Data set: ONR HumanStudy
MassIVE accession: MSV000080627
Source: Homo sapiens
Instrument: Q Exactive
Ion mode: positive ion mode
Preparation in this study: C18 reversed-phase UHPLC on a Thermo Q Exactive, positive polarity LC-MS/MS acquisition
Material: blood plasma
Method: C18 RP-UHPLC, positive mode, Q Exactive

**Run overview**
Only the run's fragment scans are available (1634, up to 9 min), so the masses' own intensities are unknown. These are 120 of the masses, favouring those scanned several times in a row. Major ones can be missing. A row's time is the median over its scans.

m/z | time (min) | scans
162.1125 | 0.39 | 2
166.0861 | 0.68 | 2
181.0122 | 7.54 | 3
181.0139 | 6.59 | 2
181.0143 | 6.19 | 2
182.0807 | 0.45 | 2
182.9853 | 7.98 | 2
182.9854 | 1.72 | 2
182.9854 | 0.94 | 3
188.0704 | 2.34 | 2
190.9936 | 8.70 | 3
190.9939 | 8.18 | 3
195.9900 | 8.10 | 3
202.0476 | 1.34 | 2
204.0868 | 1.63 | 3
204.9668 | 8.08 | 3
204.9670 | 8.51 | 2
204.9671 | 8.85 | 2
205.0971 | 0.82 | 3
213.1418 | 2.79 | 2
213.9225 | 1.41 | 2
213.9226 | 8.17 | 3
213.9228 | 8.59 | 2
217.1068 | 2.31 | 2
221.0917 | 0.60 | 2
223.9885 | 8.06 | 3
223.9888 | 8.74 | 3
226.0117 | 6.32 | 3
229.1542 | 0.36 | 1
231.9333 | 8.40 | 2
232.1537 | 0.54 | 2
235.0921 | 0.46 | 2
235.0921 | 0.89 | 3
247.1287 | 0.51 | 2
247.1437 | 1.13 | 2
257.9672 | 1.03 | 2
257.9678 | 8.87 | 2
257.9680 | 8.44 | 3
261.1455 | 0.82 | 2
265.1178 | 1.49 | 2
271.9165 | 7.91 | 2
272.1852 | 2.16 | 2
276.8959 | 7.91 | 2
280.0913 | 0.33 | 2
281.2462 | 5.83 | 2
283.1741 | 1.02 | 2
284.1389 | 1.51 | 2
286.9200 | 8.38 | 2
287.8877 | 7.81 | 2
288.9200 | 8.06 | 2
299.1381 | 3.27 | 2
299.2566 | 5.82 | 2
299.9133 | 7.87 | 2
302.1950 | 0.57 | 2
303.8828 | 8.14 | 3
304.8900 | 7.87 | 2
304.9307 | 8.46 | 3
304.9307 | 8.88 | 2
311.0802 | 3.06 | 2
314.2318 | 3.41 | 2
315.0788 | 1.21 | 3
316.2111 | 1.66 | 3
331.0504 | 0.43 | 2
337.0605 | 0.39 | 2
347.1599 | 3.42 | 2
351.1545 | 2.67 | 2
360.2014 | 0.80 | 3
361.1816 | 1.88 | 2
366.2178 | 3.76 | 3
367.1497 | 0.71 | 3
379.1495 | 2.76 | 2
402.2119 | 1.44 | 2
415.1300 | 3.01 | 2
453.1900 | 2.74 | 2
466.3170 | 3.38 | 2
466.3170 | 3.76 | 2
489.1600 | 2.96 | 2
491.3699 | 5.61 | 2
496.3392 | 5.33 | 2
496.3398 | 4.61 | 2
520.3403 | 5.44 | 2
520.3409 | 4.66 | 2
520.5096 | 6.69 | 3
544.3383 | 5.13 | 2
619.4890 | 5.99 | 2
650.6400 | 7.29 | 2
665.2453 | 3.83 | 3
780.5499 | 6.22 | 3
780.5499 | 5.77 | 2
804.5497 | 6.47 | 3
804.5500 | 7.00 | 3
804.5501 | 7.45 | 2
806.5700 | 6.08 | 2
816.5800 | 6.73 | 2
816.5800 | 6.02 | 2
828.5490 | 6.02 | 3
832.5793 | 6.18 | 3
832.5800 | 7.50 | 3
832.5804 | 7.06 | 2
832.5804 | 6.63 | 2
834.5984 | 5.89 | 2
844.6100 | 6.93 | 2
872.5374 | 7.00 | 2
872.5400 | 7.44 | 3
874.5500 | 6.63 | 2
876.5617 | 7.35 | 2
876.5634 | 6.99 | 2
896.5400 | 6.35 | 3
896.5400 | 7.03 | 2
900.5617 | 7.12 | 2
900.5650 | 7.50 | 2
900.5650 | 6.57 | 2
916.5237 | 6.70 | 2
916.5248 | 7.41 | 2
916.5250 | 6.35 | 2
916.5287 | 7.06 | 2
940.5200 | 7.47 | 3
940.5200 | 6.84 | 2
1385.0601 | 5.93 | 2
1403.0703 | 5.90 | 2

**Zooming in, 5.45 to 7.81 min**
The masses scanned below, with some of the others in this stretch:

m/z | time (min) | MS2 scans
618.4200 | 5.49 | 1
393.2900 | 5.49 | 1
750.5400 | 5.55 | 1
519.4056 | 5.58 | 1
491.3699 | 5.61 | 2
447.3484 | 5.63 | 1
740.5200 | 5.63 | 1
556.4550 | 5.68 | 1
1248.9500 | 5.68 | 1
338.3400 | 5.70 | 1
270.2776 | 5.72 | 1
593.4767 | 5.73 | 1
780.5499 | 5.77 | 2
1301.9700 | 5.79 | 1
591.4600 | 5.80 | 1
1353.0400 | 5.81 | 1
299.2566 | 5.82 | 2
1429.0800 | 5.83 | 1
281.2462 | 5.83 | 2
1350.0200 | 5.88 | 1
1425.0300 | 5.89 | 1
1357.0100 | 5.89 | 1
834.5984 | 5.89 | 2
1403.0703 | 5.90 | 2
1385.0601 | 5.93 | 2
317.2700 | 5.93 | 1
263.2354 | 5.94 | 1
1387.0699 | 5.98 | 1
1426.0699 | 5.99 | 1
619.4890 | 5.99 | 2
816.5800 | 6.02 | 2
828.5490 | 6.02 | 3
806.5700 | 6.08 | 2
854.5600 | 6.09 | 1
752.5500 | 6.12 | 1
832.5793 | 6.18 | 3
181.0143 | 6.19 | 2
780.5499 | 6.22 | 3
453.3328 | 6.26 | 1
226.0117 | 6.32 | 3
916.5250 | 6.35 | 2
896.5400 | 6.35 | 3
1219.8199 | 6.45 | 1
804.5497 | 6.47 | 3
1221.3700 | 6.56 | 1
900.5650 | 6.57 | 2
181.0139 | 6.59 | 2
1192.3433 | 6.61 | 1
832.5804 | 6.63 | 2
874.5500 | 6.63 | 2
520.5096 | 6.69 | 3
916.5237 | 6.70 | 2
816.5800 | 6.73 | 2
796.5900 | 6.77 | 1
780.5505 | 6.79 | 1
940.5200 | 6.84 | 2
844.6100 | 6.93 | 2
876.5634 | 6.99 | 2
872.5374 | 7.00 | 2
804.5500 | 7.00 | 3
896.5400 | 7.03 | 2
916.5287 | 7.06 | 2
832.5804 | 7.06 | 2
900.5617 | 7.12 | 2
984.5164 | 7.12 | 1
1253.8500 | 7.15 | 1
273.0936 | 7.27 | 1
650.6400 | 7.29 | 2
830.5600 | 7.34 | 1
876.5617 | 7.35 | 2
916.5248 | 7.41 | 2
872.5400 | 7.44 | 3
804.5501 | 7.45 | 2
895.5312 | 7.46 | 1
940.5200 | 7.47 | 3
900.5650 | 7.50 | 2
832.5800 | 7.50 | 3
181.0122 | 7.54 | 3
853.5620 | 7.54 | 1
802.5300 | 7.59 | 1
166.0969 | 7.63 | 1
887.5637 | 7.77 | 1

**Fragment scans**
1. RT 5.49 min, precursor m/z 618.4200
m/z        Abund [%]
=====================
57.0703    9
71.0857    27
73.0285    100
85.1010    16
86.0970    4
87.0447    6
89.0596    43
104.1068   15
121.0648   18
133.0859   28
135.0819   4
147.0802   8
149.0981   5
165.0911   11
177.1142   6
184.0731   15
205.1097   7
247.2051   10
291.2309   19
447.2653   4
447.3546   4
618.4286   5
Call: Best ion formula, uncertain: C32H60NO10+.
Assigned peaks:
  291.2309 C19H31O2+
  247.2051 C17H27O+
  165.0911 C10H13O2+
  147.0802 C10H11O+
  133.0859 C6H13O3+
  121.0648 C8H9O+
  89.0596 C4H9O2+
  87.0447 C4H7O2+
  85.1010 C6H13+
  73.0285 C3H5O2+
  71.0857 C5H11+
  57.0703 C4H9+

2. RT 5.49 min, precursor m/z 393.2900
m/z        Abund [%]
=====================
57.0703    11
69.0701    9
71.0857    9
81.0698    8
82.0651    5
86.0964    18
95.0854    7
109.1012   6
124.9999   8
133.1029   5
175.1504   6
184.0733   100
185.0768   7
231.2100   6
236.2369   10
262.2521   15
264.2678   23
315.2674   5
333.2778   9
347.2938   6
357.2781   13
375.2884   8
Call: Low-mass fragments fit 109.1012 C8H13+, 95.0854 C7H11+, 86.0964 C5H12N+, 81.0698 C6H9+, 71.0857 C5H11+, 69.0701 C5H9+, 57.0703 C4H9+. Formula: undetermined. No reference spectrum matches.

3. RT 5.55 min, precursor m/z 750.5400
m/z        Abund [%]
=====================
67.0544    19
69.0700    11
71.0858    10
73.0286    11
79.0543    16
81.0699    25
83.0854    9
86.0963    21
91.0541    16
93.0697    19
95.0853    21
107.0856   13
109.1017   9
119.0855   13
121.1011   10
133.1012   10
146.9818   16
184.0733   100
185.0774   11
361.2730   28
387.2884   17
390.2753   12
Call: Ion formula C43H77NO7P+; adduct and structure open. Likely class: Glycerophospholipids.
Assigned peaks:
  390.2753 C20H41NO4P+
  387.2884 C25H39O3+
  361.2730 C23H37O3+
  184.0733 C5H15NO4P+
  133.1012 C10H13+
  121.1011 C9H13+
  119.0855 C9H11+
  109.1017 C8H13+
  107.0856 C8H11+
  95.0853 C7H11+
  93.0697 C7H9+
  91.0541 C7H7+
  86.0963 C5H12N+
  83.0854 C6H11+
  81.0699 C6H9+
  79.0543 C6H7+
  73.0286 C3H5O2+
  71.0858 C5H11+
  69.0700 C5H9+
  67.0544 C5H7+

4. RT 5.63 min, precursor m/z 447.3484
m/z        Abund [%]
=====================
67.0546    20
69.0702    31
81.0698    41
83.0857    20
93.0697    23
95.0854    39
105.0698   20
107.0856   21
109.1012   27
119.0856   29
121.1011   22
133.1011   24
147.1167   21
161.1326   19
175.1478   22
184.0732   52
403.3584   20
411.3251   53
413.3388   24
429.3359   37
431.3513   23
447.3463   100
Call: Precursor ion composition C28H47O4+; no structure assigned.
Assigned peaks:
  447.3463 precursor
  429.3359 C28H45O3+ (H2O lost)
  411.3251 C28H43O2+ (2 H2O lost)
  403.3584 C27H47O2+ (CO2 lost)
  175.1478 C13H19+
  161.1326 C12H17+
  147.1167 C11H15+
  133.1011 C10H13+
  121.1011 C9H13+
  119.0856 C9H11+
  109.1012 C8H13+
  107.0856 C8H11+
  105.0698 C8H9+
  95.0854 C7H11+
  93.0697 C7H9+
  83.0857 C6H11+
  81.0698 C6H9+
  69.0702 C5H9+
  67.0546 C5H7+

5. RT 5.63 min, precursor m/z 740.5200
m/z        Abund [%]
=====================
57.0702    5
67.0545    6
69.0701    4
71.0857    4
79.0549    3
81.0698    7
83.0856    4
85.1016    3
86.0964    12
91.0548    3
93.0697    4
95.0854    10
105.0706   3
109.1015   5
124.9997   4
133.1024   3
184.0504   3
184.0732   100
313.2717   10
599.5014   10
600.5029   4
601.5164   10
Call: Ion formula C41H75NO8P+; adduct and structure open.
Assigned peaks:
  601.5164 C39H69O4+
  599.5014 C39H67O4+
  313.2717 C19H37O3+
  184.0732 C5H15NO4P+
  124.9997 C2H6O4P+
  109.1015 C8H13+
  95.0854 C7H11+
  93.0697 C7H9+
  86.0964 C5H12N+
  81.0698 C6H9+
  71.0857 C5H11+
  69.0701 C5H9+
  67.0545 C5H7+
  57.0702 C4H9+

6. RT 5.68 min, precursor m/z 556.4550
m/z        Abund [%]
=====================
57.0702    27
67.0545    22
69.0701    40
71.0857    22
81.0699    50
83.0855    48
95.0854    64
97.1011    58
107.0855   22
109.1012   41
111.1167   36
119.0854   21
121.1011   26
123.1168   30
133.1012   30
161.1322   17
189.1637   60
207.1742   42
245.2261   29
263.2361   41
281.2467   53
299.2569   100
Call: C32H62NO6+; most likely C32H58O6 as [M+NH4]+. No structure assigned.
Assigned peaks:
  299.2569 C18H35O3+
  281.2467 C18H33O2+
  263.2361 C18H31O+
  245.2261 C18H29+
  207.1742 C14H23O+
  189.1637 C14H21+
  161.1322 C12H17+
  133.1012 C10H13+
  123.1168 C9H15+
  121.1011 C9H13+
  119.0854 C9H11+
  111.1167 C8H15+
  109.1012 C8H13+
  107.0855 C8H11+
  97.1011 C7H13+
  95.0854 C7H11+
  83.0855 C6H11+
  81.0699 C6H9+
  71.0857 C5H11+
  69.0701 C5H9+
  67.0545 C5H7+
  57.0702 C4H9+

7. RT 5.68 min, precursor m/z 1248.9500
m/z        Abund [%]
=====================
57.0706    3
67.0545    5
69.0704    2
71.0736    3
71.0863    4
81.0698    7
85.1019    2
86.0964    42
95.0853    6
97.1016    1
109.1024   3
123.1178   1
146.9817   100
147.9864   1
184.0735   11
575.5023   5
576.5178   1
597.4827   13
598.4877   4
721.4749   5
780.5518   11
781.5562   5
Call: Low-mass fragments fit 95.0853 C7H11+, 86.0964 C5H12N+, 81.0698 C6H9+, 67.0545 C5H7+. Formula: undetermined. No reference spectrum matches.

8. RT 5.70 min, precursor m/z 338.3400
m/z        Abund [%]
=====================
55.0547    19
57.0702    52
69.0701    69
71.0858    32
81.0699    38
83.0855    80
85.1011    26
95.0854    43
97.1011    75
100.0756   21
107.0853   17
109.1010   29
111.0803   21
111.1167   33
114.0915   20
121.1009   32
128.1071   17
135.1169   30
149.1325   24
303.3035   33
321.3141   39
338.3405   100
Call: Ion formula C22H44NO+; adduct and structure open.
Assigned peaks:
  338.3405 precursor
  321.3141 C22H41O+ (NH3 lost)
  303.3035 C22H39+ (H2O + NH3 lost)
  149.1325 C11H17+
  135.1169 C10H15+
  128.1071 C7H14NO+
  121.1009 C9H13+
  114.0915 C6H12NO+
  111.1167 C8H15+
  111.0803 C7H11O+
  109.1010 C8H13+
  107.0853 C8H11+
  100.0756 C5H10NO+
  97.1011 C7H13+
  95.0854 C7H11+
  85.1011 C6H13+
  83.0855 C6H11+
  81.0699 C6H9+
  71.0858 C5H11+
  69.0701 C5H9+
  57.0702 C4H9+
  55.0547 C4H7+

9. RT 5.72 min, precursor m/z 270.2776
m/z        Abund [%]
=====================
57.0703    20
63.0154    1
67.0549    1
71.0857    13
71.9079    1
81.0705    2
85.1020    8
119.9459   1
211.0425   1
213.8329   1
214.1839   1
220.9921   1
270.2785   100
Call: Ion formula C17H36NO+; adduct and structure open.
Assigned peaks:
  270.2785 precursor
  85.1020 C6H13+
  81.0705 C6H9+
  71.0857 C5H11+
  67.0549 C5H7+
  57.0703 C4H9+

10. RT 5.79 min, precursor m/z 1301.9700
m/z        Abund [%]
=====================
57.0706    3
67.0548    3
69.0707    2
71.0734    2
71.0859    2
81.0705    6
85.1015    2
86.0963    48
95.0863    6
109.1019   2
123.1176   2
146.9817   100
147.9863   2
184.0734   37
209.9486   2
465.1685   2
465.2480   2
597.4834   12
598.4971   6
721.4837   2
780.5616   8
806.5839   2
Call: Low-mass fragments fit 95.0863 C7H11+, 86.0963 C5H12N+, 81.0705 C6H9+. Formula: undetermined. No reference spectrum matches.

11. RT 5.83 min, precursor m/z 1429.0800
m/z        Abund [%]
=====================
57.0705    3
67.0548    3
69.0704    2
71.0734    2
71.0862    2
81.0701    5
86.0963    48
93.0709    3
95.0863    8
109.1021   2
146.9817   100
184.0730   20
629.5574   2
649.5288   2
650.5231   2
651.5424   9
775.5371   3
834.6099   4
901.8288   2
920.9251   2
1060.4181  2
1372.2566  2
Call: Low-mass fragments fit 95.0863 C7H11+, 86.0963 C5H12N+, 81.0701 C6H9+. Formula: undetermined. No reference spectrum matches.

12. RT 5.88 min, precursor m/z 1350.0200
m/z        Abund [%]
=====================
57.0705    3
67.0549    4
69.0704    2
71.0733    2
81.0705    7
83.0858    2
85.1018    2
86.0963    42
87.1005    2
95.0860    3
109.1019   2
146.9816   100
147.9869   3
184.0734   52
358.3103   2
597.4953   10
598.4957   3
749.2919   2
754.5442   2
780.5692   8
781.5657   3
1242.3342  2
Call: Low-mass fragments fit 86.0963 C5H12N+, 81.0705 C6H9+. Formula: undetermined. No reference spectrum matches.

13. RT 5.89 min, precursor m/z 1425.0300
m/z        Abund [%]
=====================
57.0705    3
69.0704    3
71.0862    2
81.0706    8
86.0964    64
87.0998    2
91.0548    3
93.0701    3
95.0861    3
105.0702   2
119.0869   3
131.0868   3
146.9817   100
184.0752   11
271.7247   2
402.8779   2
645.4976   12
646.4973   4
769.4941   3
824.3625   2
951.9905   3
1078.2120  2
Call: Low-mass fragments fit 86.0964 C5H12N+, 81.0706 C6H9+. Formula: undetermined. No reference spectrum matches.

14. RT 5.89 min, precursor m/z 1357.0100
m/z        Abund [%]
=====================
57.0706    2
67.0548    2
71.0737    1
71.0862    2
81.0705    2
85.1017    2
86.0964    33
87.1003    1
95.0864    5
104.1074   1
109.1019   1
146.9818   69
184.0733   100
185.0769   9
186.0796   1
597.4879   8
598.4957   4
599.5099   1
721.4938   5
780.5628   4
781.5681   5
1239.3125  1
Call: Low-mass fragments fit 95.0864 C7H11+, 86.0964 C5H12N+. Formula: undetermined. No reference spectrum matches.

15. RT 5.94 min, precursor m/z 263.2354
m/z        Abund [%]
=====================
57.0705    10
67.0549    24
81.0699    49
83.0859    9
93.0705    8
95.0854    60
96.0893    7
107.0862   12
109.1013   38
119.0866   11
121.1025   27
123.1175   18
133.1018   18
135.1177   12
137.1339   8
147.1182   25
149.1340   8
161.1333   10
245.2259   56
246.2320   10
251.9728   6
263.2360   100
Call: Ion formula C18H31O+; adduct and structure open.
Assigned peaks:
  263.2360 precursor
  245.2259 C18H29+ (H2O lost)
  161.1333 C12H17+
  135.1177 C10H15+
  133.1018 C10H13+
  123.1175 C9H15+
  119.0866 C9H11+
  109.1013 C8H13+
  107.0862 C8H11+
  95.0854 C7H11+
  93.0705 C7H9+
  83.0859 C6H11+
  81.0699 C6H9+
  67.0549 C5H7+
  57.0705 C4H9+

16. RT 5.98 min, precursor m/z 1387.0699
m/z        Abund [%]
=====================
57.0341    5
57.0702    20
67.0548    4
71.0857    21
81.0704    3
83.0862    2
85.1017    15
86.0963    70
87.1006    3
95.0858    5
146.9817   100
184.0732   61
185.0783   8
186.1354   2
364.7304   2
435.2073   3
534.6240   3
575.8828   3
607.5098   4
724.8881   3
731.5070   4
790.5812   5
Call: Low-mass fragments fit 95.0858 C7H11+, 86.0963 C5H12N+, 85.1017 C6H13+, 71.0857 C5H11+, 57.0702 C4H9+. Formula: undetermined. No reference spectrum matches.

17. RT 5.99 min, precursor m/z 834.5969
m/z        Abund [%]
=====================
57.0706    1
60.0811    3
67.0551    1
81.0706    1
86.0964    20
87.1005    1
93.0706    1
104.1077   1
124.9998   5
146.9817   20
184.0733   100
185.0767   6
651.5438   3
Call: Lipid PC 40:6 (C48H84NO8P, [M+H]+); chains and positions are not fixed.
Assigned peaks:
  184.0733 C5H15NO4P+
  124.9998 C2H6O4P+
  86.0964 C5H12N+

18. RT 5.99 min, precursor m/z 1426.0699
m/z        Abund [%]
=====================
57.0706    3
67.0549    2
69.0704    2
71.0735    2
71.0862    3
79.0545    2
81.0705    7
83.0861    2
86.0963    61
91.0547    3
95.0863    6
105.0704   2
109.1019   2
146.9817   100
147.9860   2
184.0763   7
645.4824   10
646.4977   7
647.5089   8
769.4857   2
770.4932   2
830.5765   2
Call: Low-mass fragments fit 95.0863 C7H11+, 86.0963 C5H12N+, 81.0705 C6H9+. Formula: undetermined. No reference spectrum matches.

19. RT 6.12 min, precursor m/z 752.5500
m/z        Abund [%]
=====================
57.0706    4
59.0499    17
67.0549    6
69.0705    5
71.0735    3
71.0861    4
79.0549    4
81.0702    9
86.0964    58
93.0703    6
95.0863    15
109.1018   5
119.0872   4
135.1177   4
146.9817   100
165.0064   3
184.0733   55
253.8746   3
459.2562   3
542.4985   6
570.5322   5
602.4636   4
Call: Low-mass fragments fit 109.1018 C8H13+, 95.0863 C7H11+, 93.0703 C7H9+, 86.0964 C5H12N+, 81.0702 C6H9+, 69.0705 C5H9+, 67.0549 C5H7+, 59.0499 C3H7O+. Formula: undetermined. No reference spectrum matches.

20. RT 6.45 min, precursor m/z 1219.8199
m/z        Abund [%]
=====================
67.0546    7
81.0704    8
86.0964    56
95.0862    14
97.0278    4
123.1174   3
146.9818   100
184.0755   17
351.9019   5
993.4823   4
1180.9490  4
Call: Low-mass fragments fit 95.0862 C7H11+, 86.0964 C5H12N+, 81.0704 C6H9+, 67.0546 C5H7+. Formula: undetermined. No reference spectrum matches.

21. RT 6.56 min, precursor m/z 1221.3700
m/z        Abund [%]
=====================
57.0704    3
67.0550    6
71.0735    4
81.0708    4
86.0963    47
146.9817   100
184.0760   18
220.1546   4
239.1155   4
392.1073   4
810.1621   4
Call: Low-mass fragments fit 86.0963 C5H12N+, 67.0550 C5H7+. Formula: undetermined. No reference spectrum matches.

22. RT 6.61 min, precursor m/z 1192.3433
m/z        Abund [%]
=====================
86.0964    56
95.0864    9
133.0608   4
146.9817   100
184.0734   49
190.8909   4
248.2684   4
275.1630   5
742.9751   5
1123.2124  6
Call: Low-mass fragments fit 95.0864 C7H11+, 86.0964 C5H12N+. Formula: undetermined. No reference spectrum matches.

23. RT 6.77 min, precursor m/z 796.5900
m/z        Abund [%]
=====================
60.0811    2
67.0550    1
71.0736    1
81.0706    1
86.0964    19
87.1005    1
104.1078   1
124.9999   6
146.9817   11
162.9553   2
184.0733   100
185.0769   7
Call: Best ion formula, uncertain: C45H83NO8P+.
Assigned peaks:
  184.0733 C5H15NO4P+
  124.9999 C2H6O4P+
  86.0964 C5H12N+

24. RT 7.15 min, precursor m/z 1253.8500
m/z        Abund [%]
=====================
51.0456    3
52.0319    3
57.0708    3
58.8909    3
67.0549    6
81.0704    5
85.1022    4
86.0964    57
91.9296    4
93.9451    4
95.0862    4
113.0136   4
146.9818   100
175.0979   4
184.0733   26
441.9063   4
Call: Low-mass fragments fit 86.0964 C5H12N+, 67.0549 C5H7+. Formula: undetermined. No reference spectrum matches.

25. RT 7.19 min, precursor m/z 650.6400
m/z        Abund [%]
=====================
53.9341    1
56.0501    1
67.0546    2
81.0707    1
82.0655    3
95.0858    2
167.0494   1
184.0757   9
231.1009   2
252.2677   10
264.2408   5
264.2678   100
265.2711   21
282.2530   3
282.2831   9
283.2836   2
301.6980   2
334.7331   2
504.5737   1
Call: Tentatively the lipid Cer 42:1;O2 (C42H83NO3, [M+H]+).
Assigned peaks:
  264.2678 C18H34N+
  252.2677 C17H34N+

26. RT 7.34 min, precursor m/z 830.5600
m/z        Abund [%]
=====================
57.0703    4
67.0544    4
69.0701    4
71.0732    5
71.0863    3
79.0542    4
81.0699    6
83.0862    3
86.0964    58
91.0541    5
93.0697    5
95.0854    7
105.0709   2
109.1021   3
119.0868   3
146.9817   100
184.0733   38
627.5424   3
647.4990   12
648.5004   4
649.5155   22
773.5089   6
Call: Best ion formula, uncertain: C46H82NNaO8P+.
Assigned peaks:
  773.5089 C43H75NaO8P+ (C3H7N lost)
  146.9817 C2H5NaO4P+
  95.0854 C7H11+
  93.0697 C7H9+
  91.0541 C7H7+
  86.0964 C5H12N+
  81.0699 C6H9+
  67.0544 C5H7+

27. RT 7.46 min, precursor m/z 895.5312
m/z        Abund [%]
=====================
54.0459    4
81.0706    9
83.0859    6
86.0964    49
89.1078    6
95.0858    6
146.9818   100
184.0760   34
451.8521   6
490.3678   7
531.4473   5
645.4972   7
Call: Low-mass fragments fit 95.0858 C7H11+, 89.1078 C4H13N2+, 86.0964 C5H12N+, 83.0859 C6H11+, 81.0706 C6H9+. Formula: undetermined. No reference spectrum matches.

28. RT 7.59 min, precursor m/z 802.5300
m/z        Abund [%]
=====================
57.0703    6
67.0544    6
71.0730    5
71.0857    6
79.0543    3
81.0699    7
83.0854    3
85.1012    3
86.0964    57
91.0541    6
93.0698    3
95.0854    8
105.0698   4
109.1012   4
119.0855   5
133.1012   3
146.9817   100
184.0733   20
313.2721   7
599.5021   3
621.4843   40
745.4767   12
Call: C44H78NNaO8P+; most likely C44H78NO8P as [M+Na]+. No structure assigned. A better scan would help confirm this.
Assigned peaks:
  745.4767 C41H71NaO8P+ (C3H7N lost)
  313.2721 C19H37O3+
  146.9817 C2H5NaO4P+
  119.0855 C9H11+
  109.1012 C8H13+
  95.0854 C7H11+
  91.0541 C7H7+
  86.0964 C5H12N+
  81.0699 C6H9+
  71.0857 C5H11+
  67.0544 C5H7+
  57.0703 C4H9+

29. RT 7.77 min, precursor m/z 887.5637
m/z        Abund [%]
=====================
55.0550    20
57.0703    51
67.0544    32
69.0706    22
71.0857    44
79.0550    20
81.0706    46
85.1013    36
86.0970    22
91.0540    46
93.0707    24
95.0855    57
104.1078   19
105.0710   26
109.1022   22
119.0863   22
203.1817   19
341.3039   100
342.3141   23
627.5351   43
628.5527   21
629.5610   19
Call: Low-mass fragments fit 119.0863 C9H11+, 109.1022 C8H13+, 105.0710 C8H9+, 104.1078 C5H14NO+, 95.0855 C7H11+, 93.0707 C7H9+, 91.0540 C7H7+, 86.0970 C5H12N+, 85.1013 C6H13+, 81.0706 C6H9+, 79.0550 C6H7+, 71.0857 C5H11+, 69.0706 C5H9+, 67.0544 C5H7+, 57.0703 C4H9+, 55.0550 C4H7+. Formula: undetermined. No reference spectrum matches.

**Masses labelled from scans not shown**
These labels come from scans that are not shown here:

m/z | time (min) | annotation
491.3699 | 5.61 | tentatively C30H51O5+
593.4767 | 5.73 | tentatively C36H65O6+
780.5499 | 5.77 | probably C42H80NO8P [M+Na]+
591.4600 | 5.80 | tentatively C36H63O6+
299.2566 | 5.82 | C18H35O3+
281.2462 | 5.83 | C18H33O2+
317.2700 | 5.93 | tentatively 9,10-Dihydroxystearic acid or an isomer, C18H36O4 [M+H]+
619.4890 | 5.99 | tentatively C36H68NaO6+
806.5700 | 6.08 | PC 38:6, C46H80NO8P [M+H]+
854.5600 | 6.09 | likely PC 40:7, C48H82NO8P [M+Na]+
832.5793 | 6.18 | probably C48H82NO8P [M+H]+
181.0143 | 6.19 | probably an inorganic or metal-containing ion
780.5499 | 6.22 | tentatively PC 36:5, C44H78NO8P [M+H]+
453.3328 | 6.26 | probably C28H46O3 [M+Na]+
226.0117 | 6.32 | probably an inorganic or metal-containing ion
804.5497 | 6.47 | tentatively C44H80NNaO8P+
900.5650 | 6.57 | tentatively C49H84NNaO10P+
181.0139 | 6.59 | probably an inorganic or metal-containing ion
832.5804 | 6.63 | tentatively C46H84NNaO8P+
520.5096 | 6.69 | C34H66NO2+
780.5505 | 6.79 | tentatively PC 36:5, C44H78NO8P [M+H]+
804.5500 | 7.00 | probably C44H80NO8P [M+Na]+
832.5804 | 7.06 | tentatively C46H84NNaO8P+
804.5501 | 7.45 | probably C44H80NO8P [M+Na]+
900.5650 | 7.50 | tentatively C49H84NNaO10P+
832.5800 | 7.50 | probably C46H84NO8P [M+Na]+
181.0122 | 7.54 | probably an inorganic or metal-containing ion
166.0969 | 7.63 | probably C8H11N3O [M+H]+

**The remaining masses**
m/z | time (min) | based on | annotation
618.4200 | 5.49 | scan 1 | tentatively C32H60NO10+
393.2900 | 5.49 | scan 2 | unknown
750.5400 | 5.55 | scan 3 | C43H77NO7P+
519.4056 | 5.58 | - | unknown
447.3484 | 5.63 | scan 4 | C28H47O4+
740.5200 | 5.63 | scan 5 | C41H75NO8P+
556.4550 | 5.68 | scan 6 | probably C32H58O6 [M+NH4]+
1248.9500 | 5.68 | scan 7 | unknown
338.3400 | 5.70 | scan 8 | C22H44NO+
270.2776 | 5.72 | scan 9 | C17H36NO+
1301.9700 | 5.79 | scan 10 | unknown
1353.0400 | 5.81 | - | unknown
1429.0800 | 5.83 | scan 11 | unknown
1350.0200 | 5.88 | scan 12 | unknown
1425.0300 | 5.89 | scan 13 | unknown
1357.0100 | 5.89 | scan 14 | unknown
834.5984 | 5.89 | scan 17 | PC 40:6, C48H84NO8P [M+H]+
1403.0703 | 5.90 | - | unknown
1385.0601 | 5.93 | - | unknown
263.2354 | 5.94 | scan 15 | C18H31O+
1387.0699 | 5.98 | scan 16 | unknown
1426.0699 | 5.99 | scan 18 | unknown
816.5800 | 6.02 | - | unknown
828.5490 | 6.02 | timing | probably [M+Na]+ of the molecule that gives 806.5700 (PC 38:6)
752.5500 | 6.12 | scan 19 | unknown
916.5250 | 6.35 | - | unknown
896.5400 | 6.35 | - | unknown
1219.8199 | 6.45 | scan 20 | unknown
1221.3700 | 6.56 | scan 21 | unknown
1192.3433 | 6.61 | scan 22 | unknown
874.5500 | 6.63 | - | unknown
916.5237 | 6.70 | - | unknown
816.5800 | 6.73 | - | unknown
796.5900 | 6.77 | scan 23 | tentatively C45H83NO8P+
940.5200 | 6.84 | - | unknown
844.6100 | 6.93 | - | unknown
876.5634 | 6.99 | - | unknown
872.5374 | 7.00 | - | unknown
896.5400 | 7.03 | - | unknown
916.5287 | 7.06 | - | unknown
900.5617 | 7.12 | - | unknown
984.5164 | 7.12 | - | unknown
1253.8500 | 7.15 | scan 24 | unknown
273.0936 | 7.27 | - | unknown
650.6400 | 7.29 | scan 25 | tentatively Cer 42:1;O2, C42H83NO3 [M+H]+
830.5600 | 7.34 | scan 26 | tentatively C46H82NNaO8P+
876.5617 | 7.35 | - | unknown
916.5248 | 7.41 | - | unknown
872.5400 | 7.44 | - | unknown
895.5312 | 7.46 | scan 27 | unknown
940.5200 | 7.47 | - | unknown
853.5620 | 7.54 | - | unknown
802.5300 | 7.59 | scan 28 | probably C44H78NO8P [M+Na]+
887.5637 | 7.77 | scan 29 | unknown

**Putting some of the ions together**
- At 6.08 min, 2 masses probably come from one molecule, PC 38:6 (C46H80NO8P): 806.5700 [M+H]+ and 828.5490 [M+Na]+.